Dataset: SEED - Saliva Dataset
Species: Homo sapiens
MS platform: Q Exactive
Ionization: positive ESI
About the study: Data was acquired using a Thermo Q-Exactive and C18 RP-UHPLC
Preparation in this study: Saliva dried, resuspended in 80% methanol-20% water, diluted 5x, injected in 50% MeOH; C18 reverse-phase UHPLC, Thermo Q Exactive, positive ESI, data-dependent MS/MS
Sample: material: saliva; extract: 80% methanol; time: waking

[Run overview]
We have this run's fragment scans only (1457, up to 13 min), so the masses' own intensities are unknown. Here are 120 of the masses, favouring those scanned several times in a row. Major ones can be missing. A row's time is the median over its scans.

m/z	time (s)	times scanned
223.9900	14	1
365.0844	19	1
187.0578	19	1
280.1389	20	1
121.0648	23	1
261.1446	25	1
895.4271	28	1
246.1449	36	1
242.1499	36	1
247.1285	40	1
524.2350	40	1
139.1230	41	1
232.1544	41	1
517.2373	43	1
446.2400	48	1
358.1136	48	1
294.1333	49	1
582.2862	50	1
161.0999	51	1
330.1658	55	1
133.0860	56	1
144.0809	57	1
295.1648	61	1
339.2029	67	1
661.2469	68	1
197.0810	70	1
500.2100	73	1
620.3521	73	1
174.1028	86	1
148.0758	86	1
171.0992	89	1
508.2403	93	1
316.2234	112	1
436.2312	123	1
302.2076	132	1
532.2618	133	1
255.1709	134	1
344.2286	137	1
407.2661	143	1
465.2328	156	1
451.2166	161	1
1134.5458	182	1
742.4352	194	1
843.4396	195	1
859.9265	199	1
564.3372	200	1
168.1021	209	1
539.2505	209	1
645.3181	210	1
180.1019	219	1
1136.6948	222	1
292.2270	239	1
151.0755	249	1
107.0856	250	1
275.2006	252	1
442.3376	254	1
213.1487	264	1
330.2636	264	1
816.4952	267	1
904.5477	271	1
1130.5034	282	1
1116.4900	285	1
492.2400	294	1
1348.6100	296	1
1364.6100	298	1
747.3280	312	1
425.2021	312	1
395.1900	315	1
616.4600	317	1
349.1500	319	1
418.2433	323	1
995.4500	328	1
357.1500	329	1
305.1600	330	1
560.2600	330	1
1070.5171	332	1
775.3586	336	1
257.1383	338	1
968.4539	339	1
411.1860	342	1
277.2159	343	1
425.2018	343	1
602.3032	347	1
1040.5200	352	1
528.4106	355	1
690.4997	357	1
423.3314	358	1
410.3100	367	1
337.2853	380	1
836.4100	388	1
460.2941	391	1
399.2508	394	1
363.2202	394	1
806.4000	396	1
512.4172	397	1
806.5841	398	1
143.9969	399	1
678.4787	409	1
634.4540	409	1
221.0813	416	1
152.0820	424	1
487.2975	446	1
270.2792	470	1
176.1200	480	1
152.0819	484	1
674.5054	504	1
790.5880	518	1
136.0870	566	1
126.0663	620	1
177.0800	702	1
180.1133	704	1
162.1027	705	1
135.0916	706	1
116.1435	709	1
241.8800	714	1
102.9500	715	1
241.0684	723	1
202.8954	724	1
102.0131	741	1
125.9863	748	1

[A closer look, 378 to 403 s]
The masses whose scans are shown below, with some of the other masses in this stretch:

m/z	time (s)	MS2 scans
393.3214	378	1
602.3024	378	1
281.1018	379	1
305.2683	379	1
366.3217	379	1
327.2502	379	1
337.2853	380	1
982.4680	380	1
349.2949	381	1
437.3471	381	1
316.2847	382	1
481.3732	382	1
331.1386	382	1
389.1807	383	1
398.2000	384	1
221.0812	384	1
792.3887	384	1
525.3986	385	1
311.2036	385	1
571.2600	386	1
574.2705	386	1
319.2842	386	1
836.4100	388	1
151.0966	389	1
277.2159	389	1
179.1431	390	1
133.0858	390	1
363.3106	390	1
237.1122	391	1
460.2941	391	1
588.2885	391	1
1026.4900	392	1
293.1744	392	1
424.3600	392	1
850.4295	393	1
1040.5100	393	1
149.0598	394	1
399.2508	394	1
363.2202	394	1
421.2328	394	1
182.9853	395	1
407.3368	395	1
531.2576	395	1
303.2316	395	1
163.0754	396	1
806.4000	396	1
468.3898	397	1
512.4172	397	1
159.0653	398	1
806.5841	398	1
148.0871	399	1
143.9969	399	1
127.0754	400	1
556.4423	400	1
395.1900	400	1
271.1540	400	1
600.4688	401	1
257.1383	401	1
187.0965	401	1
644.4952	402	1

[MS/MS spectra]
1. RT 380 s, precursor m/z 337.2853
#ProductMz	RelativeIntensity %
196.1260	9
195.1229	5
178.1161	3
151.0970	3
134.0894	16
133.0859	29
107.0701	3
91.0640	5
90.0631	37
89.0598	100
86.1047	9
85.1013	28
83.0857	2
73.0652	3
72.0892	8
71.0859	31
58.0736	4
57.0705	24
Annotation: Fragments with one fitting formula: 133.0859 C6H13O3+, 89.0598 C4H9O2+, 85.1013 C6H13+, 71.0859 C5H11+, 57.0705 C4H9+. No confident formula. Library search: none.

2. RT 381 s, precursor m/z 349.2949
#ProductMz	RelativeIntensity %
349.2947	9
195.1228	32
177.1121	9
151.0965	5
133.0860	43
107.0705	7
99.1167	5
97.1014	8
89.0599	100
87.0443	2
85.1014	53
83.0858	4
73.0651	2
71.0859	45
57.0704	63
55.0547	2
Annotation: The ion is C19H41O5+. (p = 1.00). Likely class: Organooxygen compounds.
Fragment ions: 349.2947: C19H41O5+ (precursor); 195.1228: C8H19O5+; 151.0965: C6H15O4+; 107.0705: C4H11O3+; 99.1167: C7H15+; 97.1014: C7H13+; 85.1014: C6H13+; 83.0858: C6H11+; 71.0859: C5H11+; 57.0704: C4H9+

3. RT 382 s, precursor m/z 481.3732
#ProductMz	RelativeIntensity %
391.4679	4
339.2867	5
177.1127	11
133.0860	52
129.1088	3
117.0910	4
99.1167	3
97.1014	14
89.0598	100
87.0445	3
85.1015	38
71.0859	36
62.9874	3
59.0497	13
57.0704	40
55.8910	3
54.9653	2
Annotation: Ion C25H53O8+, likely [M+H]+ of C25H52O8; structure open. (p = 0.95).
Fragment ions: 177.1127: C8H17O4+; 133.0860: C6H13O3+; 117.0910: C6H13O2+; 97.1014: C7H13+; 89.0598: C4H9O2+; 85.1015: C6H13+; 71.0859: C5H11+; 59.0497: C3H7O+; 57.0704: C4H9+

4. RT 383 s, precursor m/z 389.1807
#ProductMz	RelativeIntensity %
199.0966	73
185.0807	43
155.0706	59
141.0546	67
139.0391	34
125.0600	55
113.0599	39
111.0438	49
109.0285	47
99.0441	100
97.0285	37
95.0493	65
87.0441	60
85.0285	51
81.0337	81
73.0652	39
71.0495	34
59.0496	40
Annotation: Best ion formula, uncertain: C18H29O9+. The call may need more than this one scan. (p = 0.55).
Fragment ions: 199.0966: C10H15O4+; 185.0807: C9H13O4+; 155.0706: C8H11O3+; 141.0546: C7H9O3+; 139.0391: C7H7O3+; 125.0600: C7H9O2+; 113.0599: C6H9O2+; 111.0438: C6H7O2+; 109.0285: C6H5O2+; 99.0441: C5H7O2+; 97.0285: C5H5O2+; 95.0493: C6H7O+; 87.0441: C4H7O2+; 85.0285: C4H5O2+; 81.0337: C5H5O+; 73.0652: C4H9O+; 71.0495: C4H7O+; 59.0496: C3H7O+
Candidates, with the chance of each: 1,4,7,14,17-pentaoxacyclotricosane-8,13,18,23-tetrone, O=C1CCCCC(=O)OCCOC(=O)CCCCC(=O)OCCOCCO1 as [M+H]+ 15%; O=C(O)CCCCC(=O)OCCOCCOCCOC(=O)CCCCC(=O)O as [M+H-H2O]+ 3%; not listed 82%

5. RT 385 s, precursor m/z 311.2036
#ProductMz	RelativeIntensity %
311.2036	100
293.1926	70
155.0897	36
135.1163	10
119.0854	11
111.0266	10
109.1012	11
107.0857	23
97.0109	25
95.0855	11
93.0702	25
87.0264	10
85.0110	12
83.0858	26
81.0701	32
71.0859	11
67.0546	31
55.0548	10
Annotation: Best ion formula, uncertain: C18H31O2S+. (p = 0.61).
Fragment ions: 311.2036: C18H31O2S+ (precursor); 293.1926: C18H29OS+ (H2O lost); 155.0897: C9H15S+; 135.1163: C10H15+; 119.0854: C9H11+; 111.0266: C6H7S+; 109.1012: C8H13+; 107.0857: C8H11+; 97.0109: C5H5S+; 95.0855: C7H11+; 93.0702: C7H9+; 87.0264: C4H7S+; 85.0110: C4H5S+; 83.0858: C6H11+; 81.0701: C6H9+; 71.0859: C5H11+; 67.0546: C5H7+; 55.0548: C4H7+

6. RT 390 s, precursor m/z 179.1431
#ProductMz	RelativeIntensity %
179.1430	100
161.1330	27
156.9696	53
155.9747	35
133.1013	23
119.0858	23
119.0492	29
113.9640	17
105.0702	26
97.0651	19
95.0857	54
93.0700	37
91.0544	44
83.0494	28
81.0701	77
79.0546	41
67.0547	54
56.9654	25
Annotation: The ion is C12H19O+. (p = 0.99).
Fragment ions: 179.1430: C12H19O+ (precursor); 161.1330: C12H17+ (H2O lost); 133.1013: C10H13+ (C2H6O lost); 119.0858: C9H11+ (C3H8O lost); 105.0702: C8H9+ (C4H10O lost); 97.0651: C6H9O+ (C6H10 lost); 95.0857: C7H11+ (C5H8O lost); 93.0700: C7H9+ (C5H10O lost); 91.0544: C7H7+ (C5H12O lost); 83.0494: C5H7O+ (C7H12 lost); 81.0701: C6H9+ (C6H10O lost); 79.0546: C6H7+; 67.0547: C5H7+

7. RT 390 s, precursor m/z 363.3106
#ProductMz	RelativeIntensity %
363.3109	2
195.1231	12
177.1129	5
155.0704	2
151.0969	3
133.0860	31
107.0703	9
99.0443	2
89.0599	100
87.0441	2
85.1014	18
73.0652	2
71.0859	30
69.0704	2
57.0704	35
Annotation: Neutral formula C20H42O5 ([M+H]+); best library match 3,6,9,12-Tetraoxatetracosan-1-ol, SMILES CCCCCCCCCCCCOCCOCCOCCOCCO. Branching and double-bond position are not determined by this spectrum.
Fragment ions: 363.3109: C20H43O5+ (precursor); 195.1231: C8H19O5+; 151.0969: C6H15O4+; 107.0703: C4H11O3+; 87.0441: C4H7O2+; 85.1014: C6H13+; 73.0652: C4H9O+; 71.0859: C5H11+; 69.0704: C5H9+; 57.0704: C4H9+

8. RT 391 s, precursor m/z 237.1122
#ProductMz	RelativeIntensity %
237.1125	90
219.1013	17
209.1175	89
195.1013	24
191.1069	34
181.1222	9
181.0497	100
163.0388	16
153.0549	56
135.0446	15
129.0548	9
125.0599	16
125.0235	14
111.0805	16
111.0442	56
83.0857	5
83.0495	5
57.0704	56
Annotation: The ion is C13H17O4+. (p = 0.99).
Fragment ions: 237.1125: C13H17O4+ (precursor); 219.1013: C13H15O3+ (H2O lost); 209.1175: C12H17O3+ (CO lost); 195.1013: C11H15O3+ (C2H2O lost); 191.1069: C12H15O2+ (CH2O2 lost); 181.1222: C11H17O2+ (C2O2 lost); 181.0497: C9H9O4+ (C4H8 lost); 163.0388: C9H7O3+ (C4H10O lost); 153.0549: C8H9O3+ (C5H8O lost); 135.0446: C8H7O2+; 129.0548: C6H9O3+; 125.0599: C7H9O2+; 125.0235: C6H5O3+; 111.0805: C7H11O+; 111.0442: C6H7O2+; 83.0857: C6H11+; 83.0495: C5H7O+; 57.0704: C4H9+

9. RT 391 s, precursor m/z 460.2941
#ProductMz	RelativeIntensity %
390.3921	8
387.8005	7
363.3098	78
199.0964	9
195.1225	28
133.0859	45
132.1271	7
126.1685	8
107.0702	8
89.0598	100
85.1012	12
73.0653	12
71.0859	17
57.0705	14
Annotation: Likely CCCCCCCCCCCCOCCOCCOCCOCCOS(=O)(=O)O or a close isomer (C20H42O8S, [M+NH4]+). (p = 0.73). Likely class: Organic sulfuric acids and derivatives.
Fragment ions: 363.3098: C20H43O5+ (H3NO3S lost); 199.0964: C10H15O4+; 195.1225: C8H19O5+; 133.0859: C6H13O3+; 107.0702: C4H11O3+; 89.0598: C4H9O2+; 85.1012: C6H13+; 73.0653: C4H9O+; 71.0859: C5H11+; 57.0705: C4H9+

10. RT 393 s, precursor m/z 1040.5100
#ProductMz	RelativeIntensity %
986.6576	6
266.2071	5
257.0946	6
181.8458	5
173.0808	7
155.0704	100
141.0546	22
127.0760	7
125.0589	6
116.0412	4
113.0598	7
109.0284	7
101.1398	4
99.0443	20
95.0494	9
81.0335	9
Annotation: Fragments with one fitting formula: 155.0704 C8H11O3+, 141.0546 C7H9O3+, 127.0760 C7H11O2+, 113.0598 C6H9O2+, 109.0284 C6H5O2+, 99.0443 C5H7O2+, 95.0494 C6H7O+, 81.0335 C5H5O+. No confident formula. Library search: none.

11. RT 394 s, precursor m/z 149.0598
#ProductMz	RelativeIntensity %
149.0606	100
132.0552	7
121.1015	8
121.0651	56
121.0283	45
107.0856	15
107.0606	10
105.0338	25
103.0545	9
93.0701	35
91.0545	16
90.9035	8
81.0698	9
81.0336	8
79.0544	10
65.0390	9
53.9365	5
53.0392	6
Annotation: The ion is C9H9O2+. Possibly formed in the source. (p = 1.00).
Fragment ions: 149.0606: C9H9O2+ (precursor); 121.0651: C8H9O+ (CO lost); 121.0283: C7H5O2+ (C2H4 lost); 105.0338: C7H5O+ (C2H4O lost); 103.0545: C8H7+ (CH2O2 lost); 93.0701: C7H9+ (C2O2 lost); 91.0545: C7H7+ (C2H2O2 lost); 81.0336: C5H5O+ (C4H4O lost); 79.0544: C6H7+ (C3H2O2 lost); 65.0390: C5H5+ (C4H4O2 lost); 53.0392: C4H5+ (C5H4O2 lost)

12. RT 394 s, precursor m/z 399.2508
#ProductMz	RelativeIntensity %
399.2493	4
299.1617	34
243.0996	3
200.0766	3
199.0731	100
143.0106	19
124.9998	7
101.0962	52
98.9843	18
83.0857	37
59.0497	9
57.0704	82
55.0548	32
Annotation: Tri(butoxyethyl)phosphate, CCCCOCCOP(=O)(OCCOCCCC)OCCOCCCC; C18H39O7P, [M+H]+. No standard was run. (p = 0.97). Likely class: Organic phosphoric acids and derivatives.
Fragment ions: 399.2493: C18H40O7P+ (precursor); 299.1617: C12H28O6P+; 199.0731: C6H16O5P+; 143.0106: C2H8O5P+; 124.9998: C2H6O4P+; 101.0962: C6H13O+; 98.9843: H4O4P+; 83.0857: C6H11+; 59.0497: C3H7O+; 57.0704: C4H9+; 55.0548: C4H7+
Candidates for C18H39O7P [M+H]+, with the chance of each: Tri(butoxyethyl)phosphate, CCCCOCCOP(=O)(OCCOCCCC)OCCOCCCC 97%; not listed 3%

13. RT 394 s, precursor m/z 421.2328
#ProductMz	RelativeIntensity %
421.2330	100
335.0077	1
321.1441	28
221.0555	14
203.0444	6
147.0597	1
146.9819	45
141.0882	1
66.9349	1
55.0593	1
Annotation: Comes out with scan 12, and the two masses fit one molecule, C18H39O7P, as [M+H]+ there and [M+Na]+ here. The ion is then C18H39NaO7P+.
Fragment ions: 421.2330: C18H39NaO7P+ (precursor); 321.1441: C12H27NaO6P+; 221.0555: C6H15NaO5P+; 203.0444: C6H13NaO4P+; 146.9819: C2H5NaO4P+
Candidates for C18H39O7P [M+Na]+, with the chance of each: Tri(butoxyethyl)phosphate, CCCCOCCOP(=O)(OCCOCCCC)OCCOCCCC 17%; not listed 83%

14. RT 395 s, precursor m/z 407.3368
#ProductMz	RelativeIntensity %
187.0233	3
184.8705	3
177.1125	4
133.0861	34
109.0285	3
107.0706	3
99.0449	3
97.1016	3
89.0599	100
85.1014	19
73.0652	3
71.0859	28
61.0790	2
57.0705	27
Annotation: Tentative: Laureth-5 (C22H46O6, [M+H]+), CCCCCCCCCCCCOCCOCCOCCOCCOCCO, or a close isomer. Branching and double-bond position are not determined by this spectrum. Compound class: Organic oxygen compounds / Organooxygen compounds.
Fragment ions: 97.1016: C7H13+; 85.1014: C6H13+; 73.0652: C4H9O+; 71.0859: C5H11+; 57.0705: C4H9+

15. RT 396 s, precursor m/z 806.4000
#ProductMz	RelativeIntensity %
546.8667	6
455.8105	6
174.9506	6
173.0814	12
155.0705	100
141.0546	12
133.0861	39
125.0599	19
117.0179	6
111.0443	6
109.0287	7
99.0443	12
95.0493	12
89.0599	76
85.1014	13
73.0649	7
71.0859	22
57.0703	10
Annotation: Best ion formula, uncertain: C34H64NO20+. This ion alone may not settle the call. (p = 0.79).
Fragment ions: 173.0814: C8H13O4+; 155.0705: C8H11O3+; 141.0546: C7H9O3+; 133.0861: C6H13O3+; 125.0599: C7H9O2+; 117.0179: C4H5O4+; 111.0443: C6H7O2+; 109.0287: C6H5O2+; 99.0443: C5H7O2+; 95.0493: C6H7O+; 89.0599: C4H9O2+; 85.1014: C6H13+; 73.0649: C4H9O+; 71.0859: C5H11+; 57.0703: C4H9+

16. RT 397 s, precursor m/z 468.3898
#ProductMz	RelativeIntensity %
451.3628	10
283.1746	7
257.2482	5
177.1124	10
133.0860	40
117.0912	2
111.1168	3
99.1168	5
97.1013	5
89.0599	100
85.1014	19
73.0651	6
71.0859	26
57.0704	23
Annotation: Tentatively Hexaethylene glycol monododecyl ether, CCCCCCCCCCCCOCCOCCOCCOCCOCCOCCO or a related isomer (C24H50O7, [M+NH4]+). (p = 0.57). Likely class: Organooxygen compounds.
Fragment ions: 451.3628: C24H51O7+ (NH3 lost); 283.1746: C12H27O7+; 257.2482: C16H33O2+; 99.1168: C7H15+; 97.1013: C7H13+; 85.1014: C6H13+; 73.0651: C4H9O+; 71.0859: C5H11+; 57.0704: C4H9+

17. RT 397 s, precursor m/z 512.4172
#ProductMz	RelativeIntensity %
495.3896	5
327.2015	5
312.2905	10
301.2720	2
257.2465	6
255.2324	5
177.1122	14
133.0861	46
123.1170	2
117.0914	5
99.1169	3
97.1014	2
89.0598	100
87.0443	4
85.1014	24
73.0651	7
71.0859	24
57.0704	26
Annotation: Tentatively Dodecylheptaglycol, CCCCCCCCCCCCOCCOCCOCCOCCOCCOCCOCCO or a related isomer (C26H54O8, [M+NH4]+). (p = 0.53). Likely class: Organooxygen compounds.
Fragment ions: 495.3896: C26H55O8+ (NH3 lost); 327.2015: C14H31O8+; 255.2324: C16H31O2+; 177.1122: C8H17O4+; 133.0861: C6H13O3+; 117.0914: C6H13O2+; 89.0598: C4H9O2+; 87.0443: C4H7O2+; 85.1014: C6H13+; 73.0651: C4H9O+; 71.0859: C5H11+; 57.0704: C4H9+

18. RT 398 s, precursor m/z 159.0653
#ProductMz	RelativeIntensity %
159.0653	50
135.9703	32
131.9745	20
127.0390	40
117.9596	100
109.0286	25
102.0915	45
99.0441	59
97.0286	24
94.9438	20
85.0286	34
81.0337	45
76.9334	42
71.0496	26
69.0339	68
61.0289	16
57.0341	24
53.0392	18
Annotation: Ion C7H11O4+, likely [M+H]+ of C7H10O4; structure open. (p = 0.74).
Fragment ions: 159.0653: C7H11O4+ (precursor); 127.0390: C6H7O3+ (CH4O lost); 109.0286: C6H5O2+; 99.0441: C5H7O2+ (C2H4O2 lost); 97.0286: C5H5O2+ (C2H6O2 lost); 85.0286: C4H5O2+ (C3H6O2 lost); 81.0337: C5H5O+ (C2H6O3 lost); 71.0496: C4H7O+ (C3H4O3 lost); 69.0339: C4H5O+ (C3H6O3 lost); 61.0289: C2H5O2+ (C5H6O2 lost); 57.0341: C3H5O+; 53.0392: C4H5+

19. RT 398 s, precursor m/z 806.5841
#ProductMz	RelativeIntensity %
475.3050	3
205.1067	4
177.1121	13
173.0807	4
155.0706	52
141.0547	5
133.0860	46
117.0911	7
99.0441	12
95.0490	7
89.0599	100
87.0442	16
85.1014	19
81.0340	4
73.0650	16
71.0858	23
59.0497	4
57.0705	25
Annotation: Tentatively CCCCCCCCCCCOCCOCCOCCOCCOCCOCCOCCOCCOCCOCCOCCOCCOCCOCCO or a related isomer (C39H80O15, [M+NH4]+). This scan alone may not settle the call. (p = 0.50).
Fragment ions: 177.1121: C8H17O4+; 173.0807: C8H13O4+; 155.0706: C8H11O3+; 141.0547: C7H9O3+; 133.0860: C6H13O3+; 117.0911: C6H13O2+; 99.0441: C5H7O2+; 95.0490: C6H7O+; 89.0599: C4H9O2+; 87.0442: C4H7O2+; 85.1014: C6H13+; 81.0340: C5H5O+; 73.0650: C4H9O+; 71.0858: C5H11+; 57.0705: C4H9+
Candidates for C39H80O15 [M+NH4]+, with the chance of each: CCCCCCCCCCCOCCOCCOCCOCCOCCOCCOCCOCCOCCOCCOCCOCCOCCOCCO 27%; not listed 73%

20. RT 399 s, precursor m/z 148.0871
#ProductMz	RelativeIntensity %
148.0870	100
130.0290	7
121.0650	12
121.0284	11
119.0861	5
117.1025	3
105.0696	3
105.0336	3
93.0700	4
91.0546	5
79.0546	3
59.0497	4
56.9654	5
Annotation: The ion is C8H10N3+. This scan alone may not settle the call.

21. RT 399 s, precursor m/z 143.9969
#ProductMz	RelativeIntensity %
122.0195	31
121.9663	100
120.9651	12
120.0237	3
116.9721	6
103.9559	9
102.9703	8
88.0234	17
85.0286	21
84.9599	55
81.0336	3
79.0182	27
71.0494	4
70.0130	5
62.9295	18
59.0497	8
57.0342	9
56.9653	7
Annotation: Fragments with one fitting formula: 79.0182 C5H3O+. No confident formula. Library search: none.

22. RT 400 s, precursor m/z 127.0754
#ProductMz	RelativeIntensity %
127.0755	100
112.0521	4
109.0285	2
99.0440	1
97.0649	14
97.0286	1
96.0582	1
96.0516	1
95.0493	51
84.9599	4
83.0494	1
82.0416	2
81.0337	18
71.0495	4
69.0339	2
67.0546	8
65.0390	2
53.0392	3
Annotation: Ion C7H11O2+, likely [M+H]+ of C7H10O2; structure open. (p = 0.75).
Fragment ions: 127.0755: C7H11O2+ (precursor); 97.0649: C6H9O+ (CH2O lost); 95.0493: C6H7O+ (CH4O lost); 81.0337: C5H5O+ (C2H6O lost); 71.0495: C4H7O+ (C3H4O lost); 67.0546: C5H7+ (C2H4O2 lost); 65.0390: C5H5+ (C2H6O2 lost); 53.0392: C4H5+ (C3H6O2 lost)

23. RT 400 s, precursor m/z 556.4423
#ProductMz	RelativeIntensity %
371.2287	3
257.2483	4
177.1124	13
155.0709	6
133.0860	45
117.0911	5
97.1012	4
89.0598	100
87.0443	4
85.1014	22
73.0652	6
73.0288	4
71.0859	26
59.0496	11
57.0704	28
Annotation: Likely Octaethylene glycol monododecyl ether, CCCCCCCCCCCCOCCOCCOCCOCCOCCOCCOCCOCCO or a close isomer (C28H58O9, [M+NH4]+). (p = 0.74). Likely class: Organooxygen compounds.
Fragment ions: 177.1124: C8H17O4+; 155.0709: C8H11O3+; 133.0860: C6H13O3+; 117.0911: C6H13O2+; 89.0598: C4H9O2+; 85.1014: C6H13+; 73.0652: C4H9O+; 71.0859: C5H11+; 59.0496: C3H7O+; 57.0704: C4H9+

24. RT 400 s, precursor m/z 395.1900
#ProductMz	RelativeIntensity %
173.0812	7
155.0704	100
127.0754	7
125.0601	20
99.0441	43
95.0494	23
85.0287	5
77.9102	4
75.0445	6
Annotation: Ion C17H31O10+, likely [M+H]+ of C17H30O10; structure open. (p = 0.79).
Fragment ions: 173.0812: C8H13O4+; 155.0704: C8H11O3+; 127.0754: C7H11O2+; 125.0601: C7H9O2+; 99.0441: C5H7O2+; 95.0494: C6H7O+; 85.0287: C4H5O2+; 75.0445: C3H7O2+
Candidates for C17H30O10 [M+H]+, with the chance of each: COCC1OC(OC2C3COC(O3)C(OC)C2OC)C(OC)C(OC)C1O (in silico) 10%; COCC1OC(OC2C3COC(O3)C(O)C2OC)C(OC)C(OC)C1OC (in silico) 3%; COCC1OC(OC2C=C(OC)C(O)OC2CO)C(OC)C(OC)C1OC 3%; COCC1OC(OC2C3COC(O3)C(OC)C2OC)C(O)C(OC)C1OC (in silico) 3%; not listed 81%

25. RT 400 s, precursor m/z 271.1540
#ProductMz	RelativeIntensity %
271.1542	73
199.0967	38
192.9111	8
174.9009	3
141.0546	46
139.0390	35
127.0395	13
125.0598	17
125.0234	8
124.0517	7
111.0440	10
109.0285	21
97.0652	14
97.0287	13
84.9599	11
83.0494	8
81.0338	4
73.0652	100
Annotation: Best ion formula, uncertain: C14H23O5+. The call may need more than this one scan. (p = 0.74).
Fragment ions: 271.1542: C14H23O5+ (precursor); 199.0967: C10H15O4+ (C4H8O lost); 141.0546: C7H9O3+; 139.0390: C7H7O3+; 127.0395: C6H7O3+; 125.0598: C7H9O2+; 125.0234: C6H5O3+; 111.0440: C6H7O2+; 109.0285: C6H5O2+; 97.0652: C6H9O+; 97.0287: C5H5O2+; 83.0494: C5H7O+; 73.0652: C4H9O+

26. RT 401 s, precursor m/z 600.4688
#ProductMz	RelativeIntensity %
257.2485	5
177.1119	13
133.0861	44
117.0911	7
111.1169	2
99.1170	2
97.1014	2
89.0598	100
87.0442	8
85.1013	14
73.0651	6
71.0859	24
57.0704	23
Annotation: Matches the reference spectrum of Polidocanol. Formula C30H62O10, ion [M+NH4]+, structure CCCCCCCCCCCCOCCOCCOCCOCCOCCOCCOCCOCCOCCO. The spectrum does not place double bonds or branches. (Organic oxygen compounds > Organooxygen compounds).
Fragment ions: 257.2485: C16H33O2+; 177.1119: C8H17O4+; 133.0861: C6H13O3+; 117.0911: C6H13O2+; 111.1169: C8H15+; 99.1170: C7H15+; 97.1014: C7H13+; 89.0598: C4H9O2+; 87.0442: C4H7O2+; 85.1013: C6H13+; 73.0651: C4H9O+; 71.0859: C5H11+; 57.0704: C4H9+

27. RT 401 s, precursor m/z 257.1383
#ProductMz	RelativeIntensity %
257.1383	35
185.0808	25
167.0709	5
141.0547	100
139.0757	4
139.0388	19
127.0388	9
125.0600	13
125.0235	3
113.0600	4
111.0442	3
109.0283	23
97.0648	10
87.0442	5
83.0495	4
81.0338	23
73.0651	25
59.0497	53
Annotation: Candidate ion formulas, none certain: C13H21O5+, score 0.88. If right, neutral C13H20O5, [M+H]+. If C13H21O5+: assigned product ions: 185.0808 C9H13O4+, 167.0709 C9H11O3+, 141.0547 C7H9O3+, 139.0757 C8H11O2+, 139.0388 C7H7O3+, 127.0388 C6H7O3+, 125.0600 C7H9O2+, 109.0283 C6H5O2+, 97.0648 C6H9O+, 87.0442 C4H7O2+, 81.0338 C5H5O+, 73.0651 C4H9O+, 59.0497 C3H7O+. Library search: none.

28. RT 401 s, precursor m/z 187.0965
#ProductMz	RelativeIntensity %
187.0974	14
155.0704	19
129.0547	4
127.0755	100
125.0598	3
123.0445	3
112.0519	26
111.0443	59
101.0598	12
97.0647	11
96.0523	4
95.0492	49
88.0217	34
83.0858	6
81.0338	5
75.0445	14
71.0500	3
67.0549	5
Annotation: The ion is C9H15O4+. (p = 0.98).
Fragment ions: 187.0974: C9H15O4+ (precursor); 155.0704: C8H11O3+ (CH4O lost); 127.0755: C7H11O2+ (C2H4O2 lost); 111.0443: C6H7O2+ (C3H8O2 lost); 101.0598: C5H9O2+ (C4H6O2 lost); 97.0647: C6H9O+ (C3H6O3 lost); 95.0492: C6H7O+ (C3H8O3 lost); 83.0858: C6H11+; 81.0338: C5H5O+; 75.0445: C3H7O2+; 67.0549: C5H7+

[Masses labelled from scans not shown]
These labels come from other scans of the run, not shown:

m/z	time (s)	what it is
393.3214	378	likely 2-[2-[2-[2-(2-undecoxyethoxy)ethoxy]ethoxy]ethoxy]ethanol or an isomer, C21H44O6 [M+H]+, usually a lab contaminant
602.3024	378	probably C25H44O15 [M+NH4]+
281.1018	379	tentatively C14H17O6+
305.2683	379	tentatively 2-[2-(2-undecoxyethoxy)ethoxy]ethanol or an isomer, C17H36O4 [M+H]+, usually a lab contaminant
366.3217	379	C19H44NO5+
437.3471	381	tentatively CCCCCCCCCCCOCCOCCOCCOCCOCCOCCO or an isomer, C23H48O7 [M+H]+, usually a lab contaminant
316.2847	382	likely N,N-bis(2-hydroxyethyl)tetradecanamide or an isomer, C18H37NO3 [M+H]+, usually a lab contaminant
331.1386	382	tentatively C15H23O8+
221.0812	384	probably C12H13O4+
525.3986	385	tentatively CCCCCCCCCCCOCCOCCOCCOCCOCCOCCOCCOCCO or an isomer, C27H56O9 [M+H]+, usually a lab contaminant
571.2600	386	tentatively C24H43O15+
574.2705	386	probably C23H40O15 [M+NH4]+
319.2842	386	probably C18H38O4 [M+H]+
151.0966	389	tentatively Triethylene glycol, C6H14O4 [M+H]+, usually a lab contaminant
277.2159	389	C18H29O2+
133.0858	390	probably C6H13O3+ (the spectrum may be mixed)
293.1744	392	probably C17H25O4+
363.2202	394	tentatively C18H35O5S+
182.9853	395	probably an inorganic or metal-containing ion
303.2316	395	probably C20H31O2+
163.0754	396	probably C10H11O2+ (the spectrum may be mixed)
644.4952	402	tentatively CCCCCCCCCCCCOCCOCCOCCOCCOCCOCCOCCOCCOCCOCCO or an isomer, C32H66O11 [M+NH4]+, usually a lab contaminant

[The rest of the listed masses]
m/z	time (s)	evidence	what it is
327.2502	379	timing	probably [M+Na]+ of the molecule that gives 305.2683 (tentatively 2-[2-(2-undecoxyethoxy)ethoxy]ethanol or an isomer), usually a lab contaminant
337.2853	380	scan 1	unknown
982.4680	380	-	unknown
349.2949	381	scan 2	C19H41O5+, in a PEG-type series, so probably a contaminant
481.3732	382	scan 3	probably C25H52O8 [M+H]+, in a PEG-type series, so probably a contaminant
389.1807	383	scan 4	tentatively C18H29O9+
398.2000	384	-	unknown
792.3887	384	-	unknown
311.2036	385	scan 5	tentatively C18H31O2S+
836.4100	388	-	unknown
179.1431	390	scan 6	C12H19O+
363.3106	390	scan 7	putatively 3,6,9,12-Tetraoxatetracosan-1-ol or an isomer, C20H42O5 [M+H]+, usually a lab contaminant
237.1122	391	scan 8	C13H17O4+
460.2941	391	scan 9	likely CCCCCCCCCCCCOCCOCCOCCOCCOS(=O)(=O)O or an isomer, C20H42O8S [M+NH4]+, usually a lab contaminant
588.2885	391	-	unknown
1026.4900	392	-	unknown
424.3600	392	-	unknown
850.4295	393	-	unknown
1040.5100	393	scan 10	unknown
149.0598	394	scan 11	C9H9O2+
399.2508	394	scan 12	Tri(butoxyethyl)phosphate, C18H39O7P [M+H]+, usually a lab contaminant
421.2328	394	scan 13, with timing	probably [M+Na]+ of the molecule that gives 399.2508 (Tri(butoxyethyl)phosphate), usually a lab contaminant
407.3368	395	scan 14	tentatively Laureth-5 or an isomer, C22H46O6 [M+H]+, usually a lab contaminant
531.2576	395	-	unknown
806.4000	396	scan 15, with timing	probably [2M+NH4]+ of the molecule that gives 395.1900 (C17H30O10)
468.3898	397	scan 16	tentatively Hexaethylene glycol monododecyl ether or an isomer, C24H50O7 [M+NH4]+, usually a lab contaminant
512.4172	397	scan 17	tentatively Dodecylheptaglycol or an isomer, C26H54O8 [M+NH4]+, usually a lab contaminant
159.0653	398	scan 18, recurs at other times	probably C7H10O4 [M+H]+ (perhaps background, or a peak's tail)
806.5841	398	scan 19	tentatively CCCCCCCCCCCOCCOCCOCCOCCOCCOCCOCCOCCOCCOCCOCCOCCOCCOCCO or an isomer, C39H80O15 [M+NH4]+, usually a lab contaminant
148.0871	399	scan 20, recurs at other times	probably C8H10N3+ (perhaps background, or a peak's tail)
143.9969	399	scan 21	unknown
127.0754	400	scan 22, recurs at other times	probably C7H10O2 [M+H]+ (perhaps background, or a peak's tail)
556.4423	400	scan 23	likely Octaethylene glycol monododecyl ether or an isomer, C28H58O9 [M+NH4]+, usually a lab contaminant
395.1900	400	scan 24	probably C17H30O10 [M+H]+
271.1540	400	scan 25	tentatively C14H23O5+
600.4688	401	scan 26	putatively Polidocanol or an isomer, C30H62O10 [M+NH4]+, usually a lab contaminant
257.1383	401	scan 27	unknown
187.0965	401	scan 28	C9H15O4+

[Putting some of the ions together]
- At 379 s, 2 masses probably come from one molecule, tentatively 2-[2-(2-undecoxyethoxy)ethoxy]ethanol or an isomer (C17H36O4), usually a lab contaminant: 305.2683 [M+H]+ and 327.2502 [M+Na]+.
- At 394 s, 2 masses probably come from one molecule, Tri(butoxyethyl)phosphate (C18H39O7P), usually a lab contaminant: 399.2508 [M+H]+ and 421.2328 [M+Na]+.
- At 400 s, 2 masses probably come from one molecule, C17H30O10: 395.1900 [M+H]+ and 806.4000 [2M+NH4]+.